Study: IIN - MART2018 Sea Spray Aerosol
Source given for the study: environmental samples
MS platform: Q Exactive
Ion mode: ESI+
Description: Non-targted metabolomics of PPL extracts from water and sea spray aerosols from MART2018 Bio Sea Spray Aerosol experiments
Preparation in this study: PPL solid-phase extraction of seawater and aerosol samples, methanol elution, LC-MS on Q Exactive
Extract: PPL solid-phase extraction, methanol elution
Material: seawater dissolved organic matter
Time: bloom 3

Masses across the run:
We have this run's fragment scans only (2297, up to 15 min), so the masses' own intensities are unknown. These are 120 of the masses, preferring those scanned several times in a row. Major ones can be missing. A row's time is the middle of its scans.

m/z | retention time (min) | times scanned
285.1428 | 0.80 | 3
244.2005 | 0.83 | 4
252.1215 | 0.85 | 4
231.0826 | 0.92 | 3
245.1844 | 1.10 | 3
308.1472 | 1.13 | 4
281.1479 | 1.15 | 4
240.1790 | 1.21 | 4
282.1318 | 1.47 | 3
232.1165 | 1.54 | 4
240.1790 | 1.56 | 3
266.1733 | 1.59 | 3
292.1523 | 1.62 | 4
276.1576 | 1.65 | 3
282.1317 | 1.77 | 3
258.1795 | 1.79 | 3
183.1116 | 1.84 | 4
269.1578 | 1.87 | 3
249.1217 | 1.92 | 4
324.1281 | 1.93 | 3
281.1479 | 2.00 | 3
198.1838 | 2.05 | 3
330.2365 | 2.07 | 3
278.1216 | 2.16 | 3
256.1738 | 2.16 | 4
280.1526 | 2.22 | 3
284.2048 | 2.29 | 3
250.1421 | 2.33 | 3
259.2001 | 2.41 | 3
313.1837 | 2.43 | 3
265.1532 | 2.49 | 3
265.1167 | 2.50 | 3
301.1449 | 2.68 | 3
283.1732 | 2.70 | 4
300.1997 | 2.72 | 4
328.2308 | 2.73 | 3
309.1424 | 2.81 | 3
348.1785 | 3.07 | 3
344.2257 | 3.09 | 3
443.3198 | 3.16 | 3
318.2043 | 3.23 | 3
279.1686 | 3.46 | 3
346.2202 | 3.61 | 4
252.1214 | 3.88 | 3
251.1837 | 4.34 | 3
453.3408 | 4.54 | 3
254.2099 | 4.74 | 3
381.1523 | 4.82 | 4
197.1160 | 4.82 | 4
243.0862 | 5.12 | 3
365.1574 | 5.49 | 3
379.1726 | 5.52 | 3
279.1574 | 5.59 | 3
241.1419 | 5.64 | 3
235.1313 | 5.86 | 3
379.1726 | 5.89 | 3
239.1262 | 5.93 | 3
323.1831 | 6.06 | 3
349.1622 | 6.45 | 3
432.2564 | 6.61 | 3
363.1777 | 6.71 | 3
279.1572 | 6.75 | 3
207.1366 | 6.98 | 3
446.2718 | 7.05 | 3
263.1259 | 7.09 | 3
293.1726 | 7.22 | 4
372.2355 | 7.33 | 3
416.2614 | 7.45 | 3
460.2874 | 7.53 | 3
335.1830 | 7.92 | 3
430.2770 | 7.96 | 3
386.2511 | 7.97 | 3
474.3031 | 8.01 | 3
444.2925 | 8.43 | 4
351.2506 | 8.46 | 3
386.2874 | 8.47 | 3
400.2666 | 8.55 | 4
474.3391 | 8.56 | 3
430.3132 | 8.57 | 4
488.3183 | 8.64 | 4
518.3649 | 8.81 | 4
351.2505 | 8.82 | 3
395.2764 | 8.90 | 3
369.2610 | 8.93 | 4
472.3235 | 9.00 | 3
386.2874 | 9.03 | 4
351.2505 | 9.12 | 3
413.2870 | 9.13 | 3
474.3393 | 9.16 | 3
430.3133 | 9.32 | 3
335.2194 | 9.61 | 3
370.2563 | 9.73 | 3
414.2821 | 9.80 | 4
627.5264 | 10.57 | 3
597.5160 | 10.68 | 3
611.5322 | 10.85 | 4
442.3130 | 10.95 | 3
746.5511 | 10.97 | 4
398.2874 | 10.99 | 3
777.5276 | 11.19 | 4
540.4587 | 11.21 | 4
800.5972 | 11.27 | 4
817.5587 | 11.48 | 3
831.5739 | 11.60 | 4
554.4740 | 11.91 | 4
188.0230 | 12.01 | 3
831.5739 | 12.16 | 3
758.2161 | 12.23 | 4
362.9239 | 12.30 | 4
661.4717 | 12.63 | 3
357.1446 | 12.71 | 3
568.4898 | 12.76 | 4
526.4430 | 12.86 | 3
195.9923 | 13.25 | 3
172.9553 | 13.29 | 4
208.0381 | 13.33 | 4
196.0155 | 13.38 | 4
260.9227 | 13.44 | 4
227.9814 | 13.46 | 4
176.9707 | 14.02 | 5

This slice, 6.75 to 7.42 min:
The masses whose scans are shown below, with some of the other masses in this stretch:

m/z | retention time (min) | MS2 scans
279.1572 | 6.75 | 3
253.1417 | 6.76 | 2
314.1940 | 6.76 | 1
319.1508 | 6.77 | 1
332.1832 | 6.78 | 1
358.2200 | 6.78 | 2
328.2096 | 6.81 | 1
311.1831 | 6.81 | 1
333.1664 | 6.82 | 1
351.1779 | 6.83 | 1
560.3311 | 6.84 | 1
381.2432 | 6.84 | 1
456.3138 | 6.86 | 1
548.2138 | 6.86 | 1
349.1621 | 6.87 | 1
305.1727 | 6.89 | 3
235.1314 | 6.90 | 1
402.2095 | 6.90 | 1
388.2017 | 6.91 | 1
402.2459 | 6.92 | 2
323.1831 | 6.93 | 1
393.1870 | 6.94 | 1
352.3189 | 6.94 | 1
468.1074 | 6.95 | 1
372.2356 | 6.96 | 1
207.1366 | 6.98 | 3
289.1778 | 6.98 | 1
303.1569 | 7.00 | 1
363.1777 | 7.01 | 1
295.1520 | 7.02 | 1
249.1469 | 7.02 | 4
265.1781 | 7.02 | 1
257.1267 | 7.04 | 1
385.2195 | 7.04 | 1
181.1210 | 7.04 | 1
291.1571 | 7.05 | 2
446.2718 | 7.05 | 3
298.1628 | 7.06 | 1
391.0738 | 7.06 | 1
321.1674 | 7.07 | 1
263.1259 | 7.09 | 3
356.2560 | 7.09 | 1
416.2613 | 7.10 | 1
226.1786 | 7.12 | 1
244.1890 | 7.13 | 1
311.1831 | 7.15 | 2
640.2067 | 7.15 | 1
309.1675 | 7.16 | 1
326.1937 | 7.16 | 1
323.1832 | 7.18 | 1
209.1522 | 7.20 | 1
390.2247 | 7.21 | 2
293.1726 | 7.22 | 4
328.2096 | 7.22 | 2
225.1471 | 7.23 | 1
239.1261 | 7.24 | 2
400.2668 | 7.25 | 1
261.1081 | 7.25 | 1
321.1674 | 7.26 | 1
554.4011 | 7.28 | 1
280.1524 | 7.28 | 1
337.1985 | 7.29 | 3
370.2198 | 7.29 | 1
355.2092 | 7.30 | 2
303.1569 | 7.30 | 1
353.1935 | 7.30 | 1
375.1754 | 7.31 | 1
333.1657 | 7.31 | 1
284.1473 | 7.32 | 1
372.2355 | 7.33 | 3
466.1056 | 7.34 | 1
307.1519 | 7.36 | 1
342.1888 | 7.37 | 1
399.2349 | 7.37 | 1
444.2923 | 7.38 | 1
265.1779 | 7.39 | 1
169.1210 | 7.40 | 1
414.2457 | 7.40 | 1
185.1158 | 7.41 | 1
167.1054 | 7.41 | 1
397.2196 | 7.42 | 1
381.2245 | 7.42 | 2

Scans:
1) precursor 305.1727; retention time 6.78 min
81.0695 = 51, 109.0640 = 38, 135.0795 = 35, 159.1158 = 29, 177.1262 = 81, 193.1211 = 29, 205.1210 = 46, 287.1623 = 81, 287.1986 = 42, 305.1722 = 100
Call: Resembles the [M+H]+ spectrum of Rupestonic acid (C=C(C(=O)O)C1CCC(C)C2CC(=O)C(C)=C2C1, m/z 249.1485); the precursor differs by +C3H4O. That gives C18H24O4 ([M+H]+). Treat the relationship as a lead only.
Peak formulas, by exact mass: 81.0695 C6H9+; 109.0640 C7H9O+; 135.0795 C9H11O+; 159.1158 C12H15+; 177.1262 C12H17O+; 287.1623 C18H23O3+ loss of H2O; 305.1722 C18H25O4+ (precursor)

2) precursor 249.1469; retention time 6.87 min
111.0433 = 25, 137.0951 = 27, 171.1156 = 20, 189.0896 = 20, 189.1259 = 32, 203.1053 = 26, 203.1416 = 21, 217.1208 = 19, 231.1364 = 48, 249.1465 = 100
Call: The ion is C15H21O3+. (p = 1.00).
Peak formulas, by exact mass: 111.0433 C6H7O2+; 137.0951 C9H13O+; 171.1156 C13H15+ loss of C2H6O3; 189.0896 C12H13O2+ loss of C3H8O; 189.1259 C13H17O+ loss of C2H4O2; 203.1053 C13H15O2+ loss of C2H6O; 203.1416 C14H19O+ loss of CH2O2; 217.1208 C14H17O2+ loss of CH4O; 231.1364 C15H19O2+ loss of H2O; 249.1465 C15H21O3+ (precursor)

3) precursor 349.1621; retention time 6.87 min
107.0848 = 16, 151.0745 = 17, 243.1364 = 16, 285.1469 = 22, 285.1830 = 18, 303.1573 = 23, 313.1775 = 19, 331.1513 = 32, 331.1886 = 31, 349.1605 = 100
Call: Likely formula C19H24O6 ([M+H]+, ion C19H25O6+). (p = 0.86).
Peak formulas, by exact mass: 107.0848 C8H11+; 151.0745 C9H11O2+; 243.1364 C16H19O2+; 285.1469 C18H21O3+ loss of CH2O2 + H2O; 303.1573 C18H23O4+ loss of CH2O2; 331.1513 C19H23O5+ loss of H2O; 349.1605 C19H25O6+ (precursor)

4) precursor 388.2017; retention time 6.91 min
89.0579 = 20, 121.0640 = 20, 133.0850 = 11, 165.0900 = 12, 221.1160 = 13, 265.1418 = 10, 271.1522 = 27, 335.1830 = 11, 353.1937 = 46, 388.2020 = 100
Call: Low-mass fragments fit 165.0900 C10H13O2+, 133.0850 C6H13O3+, 121.0640 C8H9O+. Often a marker: 133.0850 (polyethylene glycol unit); isomers are possible. No formula scored well. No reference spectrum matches.

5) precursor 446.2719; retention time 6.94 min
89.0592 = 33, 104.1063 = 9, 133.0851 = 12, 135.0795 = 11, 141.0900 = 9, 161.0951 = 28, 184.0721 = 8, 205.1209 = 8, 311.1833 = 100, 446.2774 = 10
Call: Likely formula C22H36O8 ([M+NH4]+, ion C22H40NO8+). (p = 0.97).
Peak formulas, by exact mass: 89.0592 C4H9O2+; 133.0851 C6H13O3+; 135.0795 C9H11O+; 141.0900 C8H13O2+; 161.0951 C11H13O+; 205.1209 C13H17O2+; 311.1833 C17H27O5+

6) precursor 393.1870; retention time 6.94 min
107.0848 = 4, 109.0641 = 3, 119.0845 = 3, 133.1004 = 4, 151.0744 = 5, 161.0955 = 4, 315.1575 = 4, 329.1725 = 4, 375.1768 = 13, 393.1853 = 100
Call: Losses from the precursor: H2O to 375.1768, CH2O2 + H2O to 329.1725. Candidate ion formulas, none certain: C21H29O7+ 0.79. If right, neutral C21H28O7, [M+H]+. Under C21H29O7+: fragments: 375.1768 C21H27O6+, 329.1725 C20H25O4+, 315.1575 C19H23O4+, 161.0955 C11H13O+, 151.0744 C9H11O2+, 133.1004 C10H13+, 119.0845 C9H11+, 109.0641 C7H9O+, 107.0848 C8H11+. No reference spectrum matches. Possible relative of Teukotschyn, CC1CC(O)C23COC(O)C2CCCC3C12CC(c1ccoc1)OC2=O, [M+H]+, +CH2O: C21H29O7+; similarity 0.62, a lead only.

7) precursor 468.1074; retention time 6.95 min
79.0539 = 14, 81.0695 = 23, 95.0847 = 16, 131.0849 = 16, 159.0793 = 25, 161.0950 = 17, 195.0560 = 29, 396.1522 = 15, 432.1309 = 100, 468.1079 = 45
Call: Losses from the precursor: HCl to 432.1309. Low-mass fragments fit 131.0849 C10H11+, 95.0847 C7H11+, 81.0695 C6H9+, 79.0539 C6H7+. Candidate ion formulas, none certain: C27H19ClN3O3+ 0.22. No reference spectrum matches.

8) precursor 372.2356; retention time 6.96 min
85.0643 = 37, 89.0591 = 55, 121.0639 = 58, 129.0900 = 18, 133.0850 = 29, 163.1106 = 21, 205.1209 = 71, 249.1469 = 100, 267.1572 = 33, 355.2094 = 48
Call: Likely formula C19H30O6 ([M+NH4]+, ion C19H34NO6+). (p = 0.70).
Peak formulas, by exact mass: 85.0643 C5H9O+; 89.0591 C4H9O2+; 121.0639 C8H9O+; 129.0900 C7H13O2+; 133.0850 C6H13O3+; 163.1106 C11H15O+; 267.1572 C15H23O4+; 355.2094 C19H31O6+ loss of NH3

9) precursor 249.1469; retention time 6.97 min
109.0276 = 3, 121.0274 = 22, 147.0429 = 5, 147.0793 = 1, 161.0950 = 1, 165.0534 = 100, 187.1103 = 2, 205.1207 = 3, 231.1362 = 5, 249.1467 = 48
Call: The ion is C15H21O3+. (p = 1.00).
Peak formulas, by exact mass: 121.0274 C7H5O2+; 147.0429 C9H7O2+; 165.0534 C9H9O3+ loss of C6H12; 231.1362 C15H19O2+ loss of H2O; 249.1467 C15H21O3+ (precursor)

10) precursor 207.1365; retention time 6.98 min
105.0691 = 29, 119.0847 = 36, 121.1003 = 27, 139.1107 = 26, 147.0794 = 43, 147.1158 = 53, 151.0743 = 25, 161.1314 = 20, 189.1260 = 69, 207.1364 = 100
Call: The ion is best explained as C13H19O2+.
Peak formulas, by exact mass: 105.0691 C8H9+; 119.0847 C9H11+ loss of C4H8O2; 121.1003 C9H13+ loss of C4H6O2; 139.1107 C9H15O+ loss of C4H4O; 147.0794 C10H11O+ loss of C3H8O; 147.1158 C11H15+ loss of C2H4O2; 151.0743 C9H11O2+ loss of C4H8; 161.1314 C12H17+ loss of CH2O2; 189.1260 C13H17O+ loss of H2O; 207.1364 C13H19O2+ (precursor)

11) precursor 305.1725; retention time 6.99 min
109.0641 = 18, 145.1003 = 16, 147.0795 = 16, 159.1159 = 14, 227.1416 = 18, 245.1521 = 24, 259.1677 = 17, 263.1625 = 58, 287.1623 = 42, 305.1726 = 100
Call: The ion is C18H25O4+. (p = 1.00).
Peak formulas, by exact mass: 109.0641 C7H9O+; 145.1003 C11H13+; 147.0795 C10H11O+; 159.1159 C12H15+; 227.1416 C16H19O+ loss of C2H6O3; 245.1521 C16H21O2+ loss of C2H4O2; 259.1677 C17H23O2+ loss of CH2O2; 263.1625 C16H23O3+ loss of C2H2O; 287.1623 C18H23O3+ loss of H2O; 305.1726 C18H25O4+ (precursor)

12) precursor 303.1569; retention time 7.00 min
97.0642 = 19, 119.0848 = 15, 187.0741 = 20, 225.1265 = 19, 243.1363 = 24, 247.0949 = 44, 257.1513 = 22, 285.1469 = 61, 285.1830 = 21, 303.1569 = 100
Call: The ion is C18H23O4+. (p = 1.00).
Peak formulas, by exact mass: 97.0642 C6H9O+; 119.0848 C9H11+; 187.0741 C12H11O2+; 225.1265 C16H17O+ loss of C2H6O3; 243.1363 C16H19O2+ loss of C2H4O2; 247.0949 C14H15O4+ loss of C4H8; 257.1513 C17H21O2+ loss of CH2O2; 285.1469 C18H21O3+ loss of H2O; 303.1569 C18H23O4+ (precursor)

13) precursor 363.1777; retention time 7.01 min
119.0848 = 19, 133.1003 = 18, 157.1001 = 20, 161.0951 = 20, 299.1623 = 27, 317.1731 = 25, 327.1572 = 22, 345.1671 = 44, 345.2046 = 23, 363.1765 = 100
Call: Likely formula C20H26O6 ([M+H]+, ion C20H27O6+). (p = 0.92).
Peak formulas, by exact mass: 119.0848 C9H11+; 133.1003 C10H13+; 157.1001 C12H13+; 161.0951 C11H13O+; 299.1623 C19H23O3+ loss of CH2O2 + H2O; 317.1731 C19H25O4+ loss of CH2O2; 327.1572 C20H23O4+ loss of 2 H2O; 345.1671 C20H25O5+ loss of H2O; 363.1765 C20H27O6+ (precursor)

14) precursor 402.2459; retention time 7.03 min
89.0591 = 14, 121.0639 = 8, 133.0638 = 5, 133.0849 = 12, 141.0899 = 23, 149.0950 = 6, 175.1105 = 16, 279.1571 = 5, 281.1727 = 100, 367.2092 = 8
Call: Likely formula C20H32O7 ([M+NH4]+, ion C20H36NO7+). (p = 0.84).
Peak formulas, by exact mass: 89.0591 C4H9O2+; 121.0639 C8H9O+; 133.0638 C9H9O+; 133.0849 C6H13O3+; 141.0899 C8H13O2+; 149.0950 C10H13O+; 175.1105 C12H15O+; 281.1727 C16H25O4+; 367.2092 C20H31O6+ loss of H2O + NH3

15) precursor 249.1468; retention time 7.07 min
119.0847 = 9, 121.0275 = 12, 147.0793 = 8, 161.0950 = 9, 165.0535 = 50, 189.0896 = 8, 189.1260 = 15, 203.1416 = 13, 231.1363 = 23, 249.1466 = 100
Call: The ion is C15H21O3+. (p = 1.00).
Peak formulas, by exact mass: 119.0847 C9H11+; 121.0275 C7H5O2+; 147.0793 C10H11O+; 161.0950 C11H13O+ loss of C4H8O2; 165.0535 C9H9O3+ loss of C6H12; 189.0896 C12H13O2+ loss of C3H8O; 189.1260 C13H17O+ loss of C2H4O2; 203.1416 C14H19O+ loss of CH2O2; 231.1363 C15H19O2+ loss of H2O; 249.1466 C15H21O3+ (precursor)

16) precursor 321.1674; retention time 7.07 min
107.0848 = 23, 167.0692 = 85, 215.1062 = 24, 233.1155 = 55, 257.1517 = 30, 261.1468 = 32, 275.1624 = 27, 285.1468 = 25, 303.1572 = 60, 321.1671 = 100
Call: The ion is C18H25O5+. (p = 1.00).
Peak formulas, by exact mass: 107.0848 C8H11+; 167.0692 C9H11O3+; 233.1155 C14H17O3+ loss of C4H8O2; 257.1517 C17H21O2+ loss of CH2O2 + H2O; 261.1468 C16H21O3+ loss of C2H4O2; 275.1624 C17H23O3+ loss of CH2O2; 285.1468 C18H21O3+ loss of 2 H2O; 303.1572 C18H23O4+ loss of H2O; 321.1671 C18H25O5+ (precursor)

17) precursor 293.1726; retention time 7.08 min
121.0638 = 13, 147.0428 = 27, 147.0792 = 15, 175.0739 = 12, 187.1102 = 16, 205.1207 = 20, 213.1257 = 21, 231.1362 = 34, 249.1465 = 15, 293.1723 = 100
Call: The ion is C17H25O4+. (p = 0.98).
Peak formulas, by exact mass: 121.0638 C8H9O+; 147.0428 C9H7O2+; 147.0792 C10H11O+; 175.0739 C11H11O2+; 187.1102 C13H15O+; 205.1207 C13H17O2+ loss of C4H8O2; 213.1257 C15H17O+; 231.1362 C15H19O2+ loss of C2H6O2; 249.1465 C15H21O3+ loss of C2H4O; 293.1723 C17H25O4+ (precursor)

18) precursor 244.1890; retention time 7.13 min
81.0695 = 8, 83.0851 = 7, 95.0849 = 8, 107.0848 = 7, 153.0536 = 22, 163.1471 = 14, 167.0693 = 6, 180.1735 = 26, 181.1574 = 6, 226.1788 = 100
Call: Likely formula C13H25NO3 ([M+H]+, ion C13H26NO3+). (p = 0.96). Class: Fatty Acyls.
Candidates for C13H25NO3 [M+H]+, with the chance of each: 13-amino-13-oxotridecanoic acid, NC(=O)CCCCCCCCCCCC(=O)O (in silico), p=0.21; none of these, p=0.79
Peak formulas, by exact mass: 81.0695 C6H9+; 83.0851 C6H11+; 95.0849 C7H11+; 107.0848 C8H11+; 163.1471 C12H19+; 180.1735 C12H22N+ loss of CH2O2 + H2O; 181.1574 C12H21O+ loss of CH5NO2; 226.1788 C13H24NO2+ loss of H2O

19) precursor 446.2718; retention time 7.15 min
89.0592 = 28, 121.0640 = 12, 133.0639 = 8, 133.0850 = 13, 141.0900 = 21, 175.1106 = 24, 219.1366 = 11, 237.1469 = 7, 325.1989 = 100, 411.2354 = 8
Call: Likely formula C22H36O8 ([M+NH4]+, ion C22H40NO8+). (p = 0.88).
Peak formulas, by exact mass: 89.0592 C4H9O2+; 121.0640 C8H9O+; 133.0639 C9H9O+; 133.0850 C6H13O3+; 141.0900 C8H13O2+; 175.1106 C12H15O+; 219.1366 C14H19O2+; 237.1469 C14H21O3+; 325.1989 C18H29O5+; 411.2354 C22H35O7+ loss of H2O + NH3

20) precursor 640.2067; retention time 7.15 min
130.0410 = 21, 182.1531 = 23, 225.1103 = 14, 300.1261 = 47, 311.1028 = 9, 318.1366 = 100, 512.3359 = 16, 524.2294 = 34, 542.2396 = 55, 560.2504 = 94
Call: Losses from the precursor: SO3 to 560.2504. Candidate ion formulas, none certain: C20H45NNaO16P2+ 0.10. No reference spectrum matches.

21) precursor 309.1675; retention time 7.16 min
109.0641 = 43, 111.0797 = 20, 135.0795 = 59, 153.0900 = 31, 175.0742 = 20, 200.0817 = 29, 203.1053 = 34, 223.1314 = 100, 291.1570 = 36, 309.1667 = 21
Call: The ion is C17H25O5+. (p = 0.99).
Peak formulas, by exact mass: 109.0641 C7H9O+; 111.0797 C7H11O+; 135.0795 C9H11O+; 153.0900 C9H13O2+; 175.0742 C11H11O2+; 203.1053 C13H15O2+; 223.1314 C13H19O3+ loss of C4H6O2; 291.1570 C17H23O4+ loss of H2O; 309.1667 C17H25O5+ (precursor)

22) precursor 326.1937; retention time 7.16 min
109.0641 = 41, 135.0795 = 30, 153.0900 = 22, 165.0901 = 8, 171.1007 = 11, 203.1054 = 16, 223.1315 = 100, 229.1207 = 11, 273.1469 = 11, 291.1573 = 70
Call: The ion is C17H28NO5+. (p = 0.98).
Peak formulas, by exact mass: 109.0641 C7H9O+; 135.0795 C9H11O+; 153.0900 C9H13O2+; 165.0901 C10H13O2+; 171.1007 C9H15O3+; 223.1315 C13H19O3+; 229.1207 C15H17O2+; 273.1469 C17H21O3+ loss of 2 H2O + NH3; 291.1573 C17H23O4+ loss of H2O + NH3

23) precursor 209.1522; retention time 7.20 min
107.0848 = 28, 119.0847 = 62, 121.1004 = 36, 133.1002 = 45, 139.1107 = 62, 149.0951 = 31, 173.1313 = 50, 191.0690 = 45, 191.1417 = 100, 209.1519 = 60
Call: The ion is C13H21O2+. (p = 1.00).
Peak formulas, by exact mass: 107.0848 C8H11+; 119.0847 C9H11+ loss of C4H10O2; 121.1004 C9H13+ loss of C4H8O2; 133.1002 C10H13+ loss of C3H8O2; 139.1107 C9H15O+ loss of C4H6O; 149.0951 C10H13O+ loss of C3H8O; 173.1313 C13H17+ loss of 2 H2O; 191.1417 C13H19O+ loss of H2O; 209.1519 C13H21O2+ (precursor)

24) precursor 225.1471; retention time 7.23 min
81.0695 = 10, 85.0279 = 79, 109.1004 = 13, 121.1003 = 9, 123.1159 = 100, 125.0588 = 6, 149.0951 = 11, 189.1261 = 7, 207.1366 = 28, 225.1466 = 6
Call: The ion is C13H21O3+. (p = 1.00).
Peak formulas, by exact mass: 81.0695 C6H9+; 85.0279 C4H5O2+; 109.1004 C8H13+; 121.1003 C9H13+; 123.1159 C9H15+; 125.0588 C7H9O2+; 149.0951 C10H13O+ loss of C3H8O2; 189.1261 C13H17O+ loss of 2 H2O; 207.1366 C13H19O2+ loss of H2O; 225.1466 C13H21O3+ (precursor)

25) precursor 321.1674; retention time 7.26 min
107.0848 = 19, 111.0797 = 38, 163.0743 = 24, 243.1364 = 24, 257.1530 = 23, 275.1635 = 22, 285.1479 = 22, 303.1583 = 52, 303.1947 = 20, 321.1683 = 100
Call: The ion is C18H25O5+. (p = 0.99).
Peak formulas, by exact mass: 107.0848 C8H11+; 111.0797 C7H11O+; 163.0743 C10H11O2+; 243.1364 C16H19O2+ loss of C2H6O3; 321.1683 C18H25O5+ (precursor)

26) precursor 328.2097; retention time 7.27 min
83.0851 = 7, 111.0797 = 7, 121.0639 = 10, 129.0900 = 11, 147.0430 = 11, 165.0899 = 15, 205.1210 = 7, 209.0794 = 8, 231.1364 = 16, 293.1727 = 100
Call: Likely formula C17H26O5 ([M+NH4]+, ion C17H30NO5+). (p = 0.97).
Peak formulas, by exact mass: 83.0851 C6H11+; 111.0797 C7H11O+; 121.0639 C8H9O+; 129.0900 C7H13O2+; 147.0430 C9H7O2+; 165.0899 C10H13O2+; 231.1364 C15H19O2+; 293.1727 C17H25O4+ loss of H2O + NH3

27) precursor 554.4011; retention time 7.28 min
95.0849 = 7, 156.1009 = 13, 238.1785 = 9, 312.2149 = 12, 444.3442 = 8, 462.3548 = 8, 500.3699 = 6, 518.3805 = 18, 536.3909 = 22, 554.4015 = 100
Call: The ion is C31H56NO7+. (p = 0.91).
Peak formulas, by exact mass: 95.0849 C7H11+; 156.1009 C8H14NO2+; 238.1785 C14H24NO2+; 312.2149 C17H30NO4+; 444.3442 C28H46NO3+; 462.3548 C28H48NO4+ loss of C3H8O3; 500.3699 C31H50NO4+ loss of 3 H2O; 518.3805 C31H52NO5+ loss of 2 H2O; 536.3909 C31H54NO6+ loss of H2O; 554.4015 C31H56NO7+ (precursor)

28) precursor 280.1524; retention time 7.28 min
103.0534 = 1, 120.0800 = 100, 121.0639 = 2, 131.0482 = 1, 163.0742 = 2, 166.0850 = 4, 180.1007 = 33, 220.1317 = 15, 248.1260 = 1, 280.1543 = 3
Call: Level 3: related to the [M+H]+ ion of 3-hydroxypentanoyl phenylalanine, CCC(O)CC(=O)NC(Cc1ccccc1)C(=O)O, with +CH2 (+14.0157 Da). Likely C15H21NO4, observed as [M+H]+. Probably one more CH2 (methylated form or homolog); the site is not known.
Peak formulas, by exact mass: 103.0534 C8H7+; 120.0800 C8H10N+; 121.0639 C8H9O+; 131.0482 C9H7O+; 163.0742 C10H11O2+; 180.1007 C10H14NO2+; 220.1317 C13H18NO2+ loss of C2H4O2; 248.1260 C14H18NO3+ loss of CH4O; 280.1543 C15H22NO4+ (precursor)

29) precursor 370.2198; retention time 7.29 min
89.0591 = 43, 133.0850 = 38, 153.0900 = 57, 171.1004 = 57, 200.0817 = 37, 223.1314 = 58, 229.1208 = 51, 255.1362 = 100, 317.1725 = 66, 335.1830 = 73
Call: Likely formula C19H28O6 ([M+NH4]+, ion C19H32NO6+). (p = 0.95).
Peak formulas, by exact mass: 89.0591 C4H9O2+; 133.0850 C6H13O3+; 153.0900 C9H13O2+; 171.1004 C9H15O3+; 200.0817 C13H12O2+•; 223.1314 C13H19O3+; 255.1362 C17H19O2+; 317.1725 C19H25O4+ loss of 2 H2O + NH3; 335.1830 C19H27O5+ loss of H2O + NH3

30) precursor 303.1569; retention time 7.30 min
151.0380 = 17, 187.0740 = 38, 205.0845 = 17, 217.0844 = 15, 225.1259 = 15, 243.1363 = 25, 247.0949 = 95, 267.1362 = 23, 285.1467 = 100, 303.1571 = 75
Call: The ion is C18H23O4+. (p = 1.00).
Peak formulas, by exact mass: 151.0380 C8H7O3+; 187.0740 C12H11O2+; 205.0845 C12H13O3+ loss of C6H10O; 217.0844 C13H13O3+ loss of C5H10O; 225.1259 C16H17O+ loss of C2H6O3; 243.1363 C16H19O2+ loss of C2H4O2; 247.0949 C14H15O4+ loss of C4H8; 267.1362 C18H19O2+ loss of 2 H2O; 285.1467 C18H21O3+ loss of H2O; 303.1571 C18H23O4+ (precursor)

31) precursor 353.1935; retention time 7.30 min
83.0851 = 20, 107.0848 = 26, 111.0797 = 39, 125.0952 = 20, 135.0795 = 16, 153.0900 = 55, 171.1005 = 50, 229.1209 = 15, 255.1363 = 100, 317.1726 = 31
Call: Elutes with scan 29, and together they fit one molecule, C19H28O6, as [M+NH4]+ there and [M+H]+ here. That would make the ion C19H29O6+.
Peak formulas, by exact mass: 83.0851 C6H11+; 107.0848 C8H11+; 111.0797 C7H11O+; 125.0952 C8H13O+; 135.0795 C9H11O+; 153.0900 C9H13O2+; 171.1005 C9H15O3+; 255.1363 C17H19O2+; 317.1726 C19H25O4+ loss of 2 H2O

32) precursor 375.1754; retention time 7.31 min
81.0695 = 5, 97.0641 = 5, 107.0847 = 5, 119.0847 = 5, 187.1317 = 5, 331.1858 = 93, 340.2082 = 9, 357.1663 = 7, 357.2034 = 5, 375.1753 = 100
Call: Elutes with scan 29, and the two masses fit one molecule, C19H28O6, as [M+NH4]+ there and [M+Na]+ here. That would make the ion C19H28NaO6+.
Peak formulas, by exact mass: 81.0695 C6H9+; 97.0641 C6H9O+; 107.0847 C8H11+; 119.0847 C9H11+; 187.1317 C10H19O3+; 331.1858 C18H28NaO4+ loss of CO2; 375.1753 C19H28NaO6+ (precursor)

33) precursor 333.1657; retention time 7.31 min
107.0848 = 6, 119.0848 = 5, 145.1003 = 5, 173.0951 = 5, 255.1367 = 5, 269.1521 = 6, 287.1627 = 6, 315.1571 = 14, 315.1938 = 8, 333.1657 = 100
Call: The ion is C19H25O5+. (p = 1.00).
Peak formulas, by exact mass: 107.0848 C8H11+; 119.0848 C9H11+; 145.1003 C11H13+; 173.0951 C12H13O+; 255.1367 C17H19O2+ loss of C2H6O3; 269.1521 C18H21O2+ loss of CH2O2 + H2O; 287.1627 C18H23O3+ loss of CH2O2; 315.1571 C19H23O4+ loss of H2O; 333.1657 C19H25O5+ (precursor)

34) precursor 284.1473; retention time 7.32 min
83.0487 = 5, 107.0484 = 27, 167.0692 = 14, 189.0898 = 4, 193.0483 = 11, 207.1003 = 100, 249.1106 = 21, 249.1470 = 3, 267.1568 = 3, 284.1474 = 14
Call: Likely formula C14H18O5 ([M+NH4]+, ion C14H22NO5+). (p = 0.98).
Peak formulas, by exact mass: 83.0487 C5H7O+; 107.0484 C7H7O+; 167.0692 C9H11O3+; 189.0898 C12H13O2+; 207.1003 C12H15O3+ loss of C2H7NO2; 249.1106 C14H17O4+ loss of H2O + NH3; 284.1474 C14H22NO5+ (precursor)

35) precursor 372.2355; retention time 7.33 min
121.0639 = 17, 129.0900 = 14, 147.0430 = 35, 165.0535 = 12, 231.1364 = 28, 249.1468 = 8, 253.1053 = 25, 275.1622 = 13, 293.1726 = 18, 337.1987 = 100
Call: Likely formula C19H30O6 ([M+NH4]+, ion C19H34NO6+). (p = 0.95).
Peak formulas, by exact mass: 121.0639 C8H9O+; 129.0900 C7H13O2+; 147.0430 C9H7O2+; 165.0535 C9H9O3+; 275.1622 C17H23O3+; 293.1726 C17H25O4+; 337.1987 C19H29O5+ loss of H2O + NH3

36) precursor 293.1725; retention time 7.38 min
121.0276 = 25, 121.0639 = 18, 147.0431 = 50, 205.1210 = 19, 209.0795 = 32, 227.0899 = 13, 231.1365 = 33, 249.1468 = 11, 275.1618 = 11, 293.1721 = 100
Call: Elutes with scan 26, and together they fit one molecule, C17H26O5, as [M+NH4]+ there and [M+H-H2O]+ here. That would make the ion C17H25O4+.
Peak formulas, by exact mass: 121.0276 C7H5O2+; 121.0639 C8H9O+; 147.0431 C9H7O2+; 205.1210 C13H17O2+ loss of C4H8O2; 209.0795 C11H13O4+ loss of C6H12; 231.1365 C15H19O2+ loss of C2H6O2; 249.1468 C15H21O3+ loss of C2H4O; 275.1618 C17H23O3+ loss of H2O; 293.1721 C17H25O4+ (precursor)

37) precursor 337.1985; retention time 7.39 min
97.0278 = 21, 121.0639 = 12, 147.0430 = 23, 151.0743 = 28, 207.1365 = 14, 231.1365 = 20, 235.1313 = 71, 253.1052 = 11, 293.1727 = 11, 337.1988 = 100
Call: The ion is C19H29O5+. (p = 0.99).
Peak formulas, by exact mass: 97.0278 C5H5O2+; 121.0639 C8H9O+; 147.0430 C9H7O2+; 151.0743 C9H11O2+; 207.1365 C13H19O2+; 231.1365 C15H19O2+; 235.1313 C14H19O3+; 253.1052 C13H17O5+ loss of C6H12; 293.1727 C17H25O4+ loss of C2H4O; 337.1988 C19H29O5+ (precursor)

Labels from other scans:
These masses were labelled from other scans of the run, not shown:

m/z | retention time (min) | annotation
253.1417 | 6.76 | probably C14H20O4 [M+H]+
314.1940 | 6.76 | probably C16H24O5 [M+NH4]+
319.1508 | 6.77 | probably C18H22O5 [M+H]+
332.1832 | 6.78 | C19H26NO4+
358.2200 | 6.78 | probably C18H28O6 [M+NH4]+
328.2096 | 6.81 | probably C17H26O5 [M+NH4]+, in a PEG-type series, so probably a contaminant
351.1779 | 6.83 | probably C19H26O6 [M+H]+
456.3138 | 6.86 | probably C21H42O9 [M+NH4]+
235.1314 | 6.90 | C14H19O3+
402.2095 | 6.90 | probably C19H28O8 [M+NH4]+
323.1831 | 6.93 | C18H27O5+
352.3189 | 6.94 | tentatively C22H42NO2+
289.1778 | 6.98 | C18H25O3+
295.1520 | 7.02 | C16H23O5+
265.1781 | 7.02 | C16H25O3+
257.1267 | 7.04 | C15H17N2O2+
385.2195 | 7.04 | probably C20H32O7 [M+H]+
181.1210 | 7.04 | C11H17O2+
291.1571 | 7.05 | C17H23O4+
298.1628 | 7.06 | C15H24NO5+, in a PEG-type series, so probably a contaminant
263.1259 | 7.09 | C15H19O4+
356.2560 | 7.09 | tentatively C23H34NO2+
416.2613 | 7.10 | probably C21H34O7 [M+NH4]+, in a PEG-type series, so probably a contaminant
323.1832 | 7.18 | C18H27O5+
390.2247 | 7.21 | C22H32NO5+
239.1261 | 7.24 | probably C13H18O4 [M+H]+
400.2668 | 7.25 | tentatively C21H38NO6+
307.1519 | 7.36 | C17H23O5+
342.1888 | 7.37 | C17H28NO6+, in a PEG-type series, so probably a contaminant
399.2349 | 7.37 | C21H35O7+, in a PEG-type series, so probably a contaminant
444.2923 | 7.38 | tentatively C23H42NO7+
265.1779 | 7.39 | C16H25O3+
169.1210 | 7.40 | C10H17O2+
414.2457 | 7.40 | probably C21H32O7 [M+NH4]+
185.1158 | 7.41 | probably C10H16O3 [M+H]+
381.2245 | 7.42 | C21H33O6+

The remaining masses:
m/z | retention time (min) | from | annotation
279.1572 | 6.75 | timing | probably [M+H-H2O]+ of the molecule that gives 314.1940 (C16H24O5)
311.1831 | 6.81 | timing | probably [M+H]+ of the molecule that gives 328.2096 (C17H26O5), in a PEG-type series, so probably a contaminant
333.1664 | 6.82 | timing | probably [M+H-H2O]+ of the molecule that gives 351.1779 (C19H26O6)
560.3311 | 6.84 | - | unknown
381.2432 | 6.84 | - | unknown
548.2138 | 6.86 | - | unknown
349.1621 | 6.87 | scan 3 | probably C19H24O6 [M+H]+
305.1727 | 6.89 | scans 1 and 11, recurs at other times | probably C18H24O4 [M+H]+ (perhaps background, or a peak's tail)
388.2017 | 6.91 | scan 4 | unknown
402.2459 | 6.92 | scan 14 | probably C20H32O7 [M+NH4]+
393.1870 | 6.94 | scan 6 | unknown
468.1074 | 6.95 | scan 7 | unknown
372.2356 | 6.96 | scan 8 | probably C19H30O6 [M+NH4]+, in a PEG-type series, so probably a contaminant
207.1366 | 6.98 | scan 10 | C13H19O2+
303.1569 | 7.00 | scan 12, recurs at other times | C18H23O4+ (perhaps background, or a peak's tail)
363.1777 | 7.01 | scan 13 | probably C20H26O6 [M+H]+
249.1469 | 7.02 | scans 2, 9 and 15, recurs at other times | C15H21O3+ (perhaps background, or a peak's tail)
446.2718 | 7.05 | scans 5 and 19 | probably C22H36O8 [M+NH4]+
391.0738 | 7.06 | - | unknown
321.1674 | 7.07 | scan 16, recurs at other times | C18H25O5+ (perhaps background, or a peak's tail)
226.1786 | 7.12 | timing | probably [M+H-H2O]+ of the molecule that gives 244.1890 (C13H25NO3)
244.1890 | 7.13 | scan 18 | probably C13H25NO3 [M+H]+
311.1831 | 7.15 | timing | probably [M+H]+ of the molecule that gives 328.2096 (C17H26O5), in a PEG-type series, so probably a contaminant
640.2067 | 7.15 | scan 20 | unknown
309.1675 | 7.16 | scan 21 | C17H25O5+, in a PEG-type series, so probably a contaminant
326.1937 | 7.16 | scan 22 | C17H28NO5+
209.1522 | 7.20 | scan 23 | C13H21O2+
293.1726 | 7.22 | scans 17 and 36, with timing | probably [M+H-H2O]+ of the molecule that gives 328.2096 (C17H26O5), in a PEG-type series, so probably a contaminant
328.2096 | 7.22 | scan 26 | probably C17H26O5 [M+NH4]+, in a PEG-type series, so probably a contaminant
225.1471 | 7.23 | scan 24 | C13H21O3+
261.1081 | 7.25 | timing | probably [M+Na]+ of the molecule that gives 239.1261 (C13H18O4)
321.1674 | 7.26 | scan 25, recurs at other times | C18H25O5+ (perhaps background, or a peak's tail)
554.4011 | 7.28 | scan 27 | C31H56NO7+
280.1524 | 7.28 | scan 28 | probably C15H21NO4 [M+H]+
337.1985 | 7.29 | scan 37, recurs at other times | C19H29O5+ (perhaps background, or a peak's tail)
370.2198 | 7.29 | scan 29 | probably C19H28O6 [M+NH4]+
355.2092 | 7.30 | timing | probably [M+H]+ of the molecule that gives 372.2355 (C19H30O6), in a PEG-type series, so probably a contaminant
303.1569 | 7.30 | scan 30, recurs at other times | C18H23O4+ (perhaps background, or a peak's tail)
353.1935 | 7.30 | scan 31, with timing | probably [M+H]+ of the molecule that gives 370.2198 (C19H28O6)
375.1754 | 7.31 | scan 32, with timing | probably [M+Na]+ of the molecule that gives 370.2198 (C19H28O6)
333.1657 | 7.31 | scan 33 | C19H25O5+
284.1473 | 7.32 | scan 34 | probably C14H18O5 [M+NH4]+
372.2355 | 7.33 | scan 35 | probably C19H30O6 [M+NH4]+, in a PEG-type series, so probably a contaminant
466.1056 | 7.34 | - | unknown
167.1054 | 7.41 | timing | probably [M+H-H2O]+ of the molecule that gives 185.1158 (C10H16O3)
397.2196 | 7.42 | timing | probably [M+H]+ of the molecule that gives 414.2457 (C21H32O7)

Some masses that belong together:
- At 6.76 min, 2 masses probably come from one molecule, C16H24O5: 314.1940 [M+NH4]+ and 279.1572 [M+H-H2O]+.
- At 6.81 min, 2 masses probably come from one molecule, C17H26O5, in a PEG-type series, so probably a contaminant: 328.2096 [M+NH4]+ and 311.1831 [M+H]+.
- At 6.83 min, 2 masses probably come from one molecule, C19H26O6: 351.1779 [M+H]+ and 333.1664 [M+H-H2O]+.
- At 7.13 min, 2 masses probably come from one molecule, C13H25NO3: 244.1890 [M+H]+ and 226.1786 [M+H-H2O]+.
- At 7.22 min, 3 masses probably come from one molecule, C17H26O5, in a PEG-type series, so probably a contaminant: 328.2096 [M+NH4]+, 311.1831 [M+H]+ and 293.1726 [M+H-H2O]+.
- At 7.24 min, 2 masses probably come from one molecule, C13H18O4: 239.1261 [M+H]+ and 261.1081 [M+Na]+.
- At 7.29 min, 3 masses probably come from one molecule, C19H28O6: 370.2198 [M+NH4]+, 353.1935 [M+H]+ and 375.1754 [M+Na]+.
- At 7.33 min, 2 masses probably come from one molecule, C19H30O6, in a PEG-type series, so probably a contaminant: 372.2355 [M+NH4]+ and 355.2092 [M+H]+.
- At 7.40 min, 2 masses probably come from one molecule, C21H32O7: 414.2457 [M+NH4]+ and 397.2196 [M+H]+.
- At 7.41 min, 2 masses probably come from one molecule, C10H16O3: 185.1158 [M+H]+ and 167.1054 [M+H-H2O]+.